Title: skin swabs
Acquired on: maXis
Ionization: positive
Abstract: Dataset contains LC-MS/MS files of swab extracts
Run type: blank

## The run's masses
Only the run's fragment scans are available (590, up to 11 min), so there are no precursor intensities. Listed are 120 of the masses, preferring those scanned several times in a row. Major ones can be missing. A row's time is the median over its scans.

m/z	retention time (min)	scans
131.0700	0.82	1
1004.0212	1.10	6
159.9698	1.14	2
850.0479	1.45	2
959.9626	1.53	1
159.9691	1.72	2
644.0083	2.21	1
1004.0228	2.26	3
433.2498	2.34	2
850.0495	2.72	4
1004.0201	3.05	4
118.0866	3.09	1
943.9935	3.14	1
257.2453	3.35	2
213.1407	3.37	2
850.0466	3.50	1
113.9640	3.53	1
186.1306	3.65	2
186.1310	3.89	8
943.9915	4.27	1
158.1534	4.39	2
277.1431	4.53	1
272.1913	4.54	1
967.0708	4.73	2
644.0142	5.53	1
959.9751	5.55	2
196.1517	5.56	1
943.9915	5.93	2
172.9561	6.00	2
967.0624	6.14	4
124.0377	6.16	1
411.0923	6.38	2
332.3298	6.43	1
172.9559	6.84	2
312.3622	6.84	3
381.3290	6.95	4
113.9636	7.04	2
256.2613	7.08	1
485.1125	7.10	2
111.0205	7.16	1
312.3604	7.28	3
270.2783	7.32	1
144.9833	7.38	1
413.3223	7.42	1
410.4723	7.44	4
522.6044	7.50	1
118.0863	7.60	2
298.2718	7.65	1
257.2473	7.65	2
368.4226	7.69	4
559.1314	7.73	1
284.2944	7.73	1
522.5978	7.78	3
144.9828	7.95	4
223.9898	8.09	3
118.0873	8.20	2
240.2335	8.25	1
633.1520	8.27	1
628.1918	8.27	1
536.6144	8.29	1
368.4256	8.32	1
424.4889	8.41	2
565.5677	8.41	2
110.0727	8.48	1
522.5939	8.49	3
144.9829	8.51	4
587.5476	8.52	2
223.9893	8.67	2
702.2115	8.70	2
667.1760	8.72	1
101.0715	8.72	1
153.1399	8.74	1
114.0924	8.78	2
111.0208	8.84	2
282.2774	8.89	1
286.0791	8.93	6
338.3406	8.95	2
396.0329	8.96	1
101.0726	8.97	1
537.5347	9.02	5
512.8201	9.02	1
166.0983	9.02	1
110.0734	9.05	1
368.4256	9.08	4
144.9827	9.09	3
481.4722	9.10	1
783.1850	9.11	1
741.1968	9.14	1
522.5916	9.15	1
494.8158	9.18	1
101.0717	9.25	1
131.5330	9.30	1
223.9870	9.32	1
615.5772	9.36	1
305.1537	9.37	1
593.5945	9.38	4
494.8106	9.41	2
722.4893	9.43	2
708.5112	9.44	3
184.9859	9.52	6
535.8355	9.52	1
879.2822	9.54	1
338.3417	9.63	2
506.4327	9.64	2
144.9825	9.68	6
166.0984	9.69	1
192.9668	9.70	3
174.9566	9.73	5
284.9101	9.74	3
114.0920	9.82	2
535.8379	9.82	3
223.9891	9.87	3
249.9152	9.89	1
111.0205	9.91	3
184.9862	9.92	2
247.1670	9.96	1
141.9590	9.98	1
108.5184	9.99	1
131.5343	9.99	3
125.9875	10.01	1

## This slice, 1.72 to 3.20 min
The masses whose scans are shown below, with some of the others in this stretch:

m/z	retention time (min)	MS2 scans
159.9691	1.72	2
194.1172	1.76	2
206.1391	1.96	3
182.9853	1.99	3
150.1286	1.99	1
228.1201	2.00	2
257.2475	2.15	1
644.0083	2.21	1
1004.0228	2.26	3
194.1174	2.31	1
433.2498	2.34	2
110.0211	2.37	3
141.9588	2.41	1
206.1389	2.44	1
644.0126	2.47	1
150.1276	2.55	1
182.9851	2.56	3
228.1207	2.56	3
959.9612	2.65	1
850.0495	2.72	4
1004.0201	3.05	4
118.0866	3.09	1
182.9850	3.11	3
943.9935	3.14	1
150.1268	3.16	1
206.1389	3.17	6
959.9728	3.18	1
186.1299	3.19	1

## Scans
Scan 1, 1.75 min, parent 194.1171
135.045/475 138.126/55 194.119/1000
Ion formula probably C11H16NO2+. A better scan would help confirm this.
Ranked candidates for C11H15NO2 [M+H]+: 1,3-Benzodioxolylbutanamine, CCC(N)Cc1ccc2c(c1)OCO2 0.10 | something else 0.90
Fragment ions: 135.045 C8H7O2+ loss of C3H9N | 138.126 C9H16N+ loss of C2O2 | 194.119 C11H16NO2+ (precursor)

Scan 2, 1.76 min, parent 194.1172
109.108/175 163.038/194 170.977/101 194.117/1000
Ion formula probably C11H16NO2+. A better scan would help confirm this.

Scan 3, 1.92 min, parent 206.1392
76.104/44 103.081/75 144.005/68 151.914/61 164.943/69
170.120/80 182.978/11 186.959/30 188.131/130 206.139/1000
The ion is C9H20NO4+. A better scan would help confirm this.

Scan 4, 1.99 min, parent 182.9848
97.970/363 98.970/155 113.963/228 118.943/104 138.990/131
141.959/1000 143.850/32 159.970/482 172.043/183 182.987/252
Likely inorganic or metal-containing ion.

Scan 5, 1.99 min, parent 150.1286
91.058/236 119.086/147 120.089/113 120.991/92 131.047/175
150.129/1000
The ion is C10H16N+.

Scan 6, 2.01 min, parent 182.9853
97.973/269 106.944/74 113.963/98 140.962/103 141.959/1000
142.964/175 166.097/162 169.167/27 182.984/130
Likely inorganic or metal-containing ion. A better scan would help confirm this.

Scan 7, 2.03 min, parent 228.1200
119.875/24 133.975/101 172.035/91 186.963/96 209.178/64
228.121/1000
Ion formula probably C11H18NO4+. A better scan would help confirm this.

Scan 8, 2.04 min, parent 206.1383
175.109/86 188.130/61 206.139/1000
The ion is C9H20NO4+. A better scan would help confirm this.

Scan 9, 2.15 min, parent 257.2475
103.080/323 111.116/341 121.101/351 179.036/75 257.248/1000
Ion formula probably C16H33O2+.
Fragment ions: 111.116 C8H15+ | 121.101 C9H13+ | 257.248 C16H33O2+ (precursor)

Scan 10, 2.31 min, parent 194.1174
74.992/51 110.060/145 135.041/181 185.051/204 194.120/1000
Likely formula C11H15NO2 ([M+H]+, ion C11H16NO2+).

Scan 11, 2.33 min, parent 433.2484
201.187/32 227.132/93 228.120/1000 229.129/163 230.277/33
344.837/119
Tentatively Dexpanthenol, CC(C)(CO)C(O)C(=O)NCCCO or a related isomer (C9H19NO4, [2M+Na]+). This ion alone may not settle the call.
Fragment ions: 228.120 C9H19NNaO4+

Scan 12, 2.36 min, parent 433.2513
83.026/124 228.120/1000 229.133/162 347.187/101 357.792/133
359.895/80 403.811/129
[2M+Na]+ of C9H19NO4; probably Dexpanthenol, CC(C)(CO)C(O)C(=O)NCCCO or a near isomer. This ion alone may not settle the call.

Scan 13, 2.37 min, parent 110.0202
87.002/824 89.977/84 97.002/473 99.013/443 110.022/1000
Likely inorganic or metal-containing ion. A better scan would help confirm this.

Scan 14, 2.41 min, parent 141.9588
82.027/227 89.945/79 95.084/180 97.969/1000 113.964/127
Likely inorganic or metal-containing ion. A better scan would help confirm this.

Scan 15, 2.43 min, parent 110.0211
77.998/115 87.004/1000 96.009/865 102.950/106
Likely inorganic or metal-containing ion.

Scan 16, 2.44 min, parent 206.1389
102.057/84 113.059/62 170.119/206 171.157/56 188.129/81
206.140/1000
Tentatively Dexpanthenol, CC(C)(CO)C(O)C(=O)NCCCO or a related isomer (C9H19NO4, [M+H]+).
Ranked candidates for C9H19NO4 [M+H]+: Dexpanthenol, CC(C)(CO)C(O)C(=O)NCCCO 0.32 | something else 0.68
Fragment ions: 113.059 C6H9O2+ | 170.119 C9H16NO2+ loss of 2 H2O | 188.129 C9H18NO3+ loss of H2O | 206.140 C9H20NO4+ (precursor)

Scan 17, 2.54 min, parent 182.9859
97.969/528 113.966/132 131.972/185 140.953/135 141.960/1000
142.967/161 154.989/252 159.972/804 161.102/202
Likely inorganic or metal-containing ion.

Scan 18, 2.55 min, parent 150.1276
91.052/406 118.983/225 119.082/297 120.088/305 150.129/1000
The ion is C10H16N+.

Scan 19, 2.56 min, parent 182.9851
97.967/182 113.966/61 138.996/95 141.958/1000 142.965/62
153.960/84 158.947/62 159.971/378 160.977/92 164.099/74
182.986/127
Likely inorganic or metal-containing ion.

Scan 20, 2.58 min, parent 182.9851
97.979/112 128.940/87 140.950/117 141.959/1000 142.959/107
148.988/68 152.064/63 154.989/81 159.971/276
Likely inorganic or metal-containing ion. A better scan would help confirm this.

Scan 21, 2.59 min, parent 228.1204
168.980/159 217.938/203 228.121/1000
Ion formula probably C11H18NO4+. A better scan would help confirm this.

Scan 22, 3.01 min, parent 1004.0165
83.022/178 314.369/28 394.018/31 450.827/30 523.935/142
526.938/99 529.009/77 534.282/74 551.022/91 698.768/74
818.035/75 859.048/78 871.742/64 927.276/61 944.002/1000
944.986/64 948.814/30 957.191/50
Mass differences fit C2H4O2 to 944.002.

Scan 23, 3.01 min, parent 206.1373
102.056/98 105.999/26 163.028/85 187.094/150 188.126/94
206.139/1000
The ion is C9H20NO4+. A better scan would help confirm this.

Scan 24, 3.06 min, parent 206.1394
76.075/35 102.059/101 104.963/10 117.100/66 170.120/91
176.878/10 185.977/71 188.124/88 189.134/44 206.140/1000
The ion is C9H20NO4+.

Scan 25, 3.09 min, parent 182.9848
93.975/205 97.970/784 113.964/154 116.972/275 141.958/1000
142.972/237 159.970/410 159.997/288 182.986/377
Likely inorganic or metal-containing ion.

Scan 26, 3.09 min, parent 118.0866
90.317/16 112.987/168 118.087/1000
Ion formula probably C5H12NO2+. A better scan would help confirm this.

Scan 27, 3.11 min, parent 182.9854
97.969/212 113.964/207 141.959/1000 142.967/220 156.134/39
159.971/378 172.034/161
Likely inorganic or metal-containing ion.

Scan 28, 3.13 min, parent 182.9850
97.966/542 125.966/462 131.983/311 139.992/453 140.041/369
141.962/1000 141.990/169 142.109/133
Ion formula probably C9H4NaOS+. A better scan would help confirm this. Some main peaks are unassigned, so the spectrum may be mixed.

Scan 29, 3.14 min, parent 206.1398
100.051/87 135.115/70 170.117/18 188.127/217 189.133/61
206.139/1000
Tentatively Dexpanthenol, CC(C)(CO)C(O)C(=O)NCCCO or a related isomer (C9H19NO4, [M+H]+). A better scan would help confirm this.
Ranked candidates for C9H19NO4 [M+H]+: Dexpanthenol, CC(C)(CO)C(O)C(=O)NCCCO 0.45 | CC(NCCCCCC(=O)O)C(O)O 0.13 | CCCC(O)C1NC(CO)C(O)C1O 0.05 | something else 0.37
Fragment ions: 170.117 C9H16NO2+ loss of 2 H2O | 188.127 C9H18NO3+ loss of H2O | 206.139 C9H20NO4+ (precursor)

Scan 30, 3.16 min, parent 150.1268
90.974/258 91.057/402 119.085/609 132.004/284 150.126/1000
The ion is C10H16N+. A better scan would help confirm this.

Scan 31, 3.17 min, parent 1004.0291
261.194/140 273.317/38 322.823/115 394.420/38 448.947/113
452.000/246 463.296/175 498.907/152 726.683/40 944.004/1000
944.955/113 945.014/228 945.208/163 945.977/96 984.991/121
Mass differences fit C3H9N to 944.955, C2H4O2 to 944.004.

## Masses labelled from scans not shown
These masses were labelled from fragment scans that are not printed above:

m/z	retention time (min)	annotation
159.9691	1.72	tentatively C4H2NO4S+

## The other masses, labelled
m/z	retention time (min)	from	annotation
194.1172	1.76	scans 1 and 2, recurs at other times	tentatively C11H16NO2+ (perhaps background, or a peak's tail)
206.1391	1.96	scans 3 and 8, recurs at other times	probably C9H20NO4+ (perhaps background, or a peak's tail)
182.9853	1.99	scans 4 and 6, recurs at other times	probably an inorganic or metal-containing ion (perhaps background, or a peak's tail)
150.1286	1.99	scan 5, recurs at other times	probably C10H16N+ (perhaps background, or a peak's tail)
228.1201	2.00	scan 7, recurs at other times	tentatively C11H18NO4+ (perhaps background, or a peak's tail)
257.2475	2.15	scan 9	tentatively C16H33O2+
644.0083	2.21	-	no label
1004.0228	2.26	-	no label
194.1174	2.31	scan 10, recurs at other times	probably C11H15NO2 [M+H]+ (perhaps background, or a peak's tail)
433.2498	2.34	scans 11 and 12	likely Dexpanthenol or an isomer, C9H19NO4 [2M+Na]+
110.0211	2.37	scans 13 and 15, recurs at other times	probably an inorganic or metal-containing ion (perhaps background, or a peak's tail)
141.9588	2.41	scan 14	probably an inorganic or metal-containing ion
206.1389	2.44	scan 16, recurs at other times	tentatively Dexpanthenol or an isomer, C9H19NO4 [M+H]+ (perhaps background, or a peak's tail)
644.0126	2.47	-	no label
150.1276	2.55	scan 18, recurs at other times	probably C10H16N+ (perhaps background, or a peak's tail)
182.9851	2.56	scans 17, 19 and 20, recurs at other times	probably an inorganic or metal-containing ion (perhaps background, or a peak's tail)
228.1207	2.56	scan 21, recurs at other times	tentatively C11H18NO4+ (perhaps background, or a peak's tail)
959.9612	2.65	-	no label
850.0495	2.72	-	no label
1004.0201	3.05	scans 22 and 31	no label
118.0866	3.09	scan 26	tentatively C5H12NO2+
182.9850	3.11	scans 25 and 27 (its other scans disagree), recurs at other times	probably an inorganic or metal-containing ion (perhaps background, or a peak's tail)
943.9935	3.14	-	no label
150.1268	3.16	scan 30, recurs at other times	probably C10H16N+ (perhaps background, or a peak's tail)
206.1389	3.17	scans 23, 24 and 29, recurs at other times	tentatively Dexpanthenol or an isomer, C9H19NO4 [M+H]+ (perhaps background, or a peak's tail)
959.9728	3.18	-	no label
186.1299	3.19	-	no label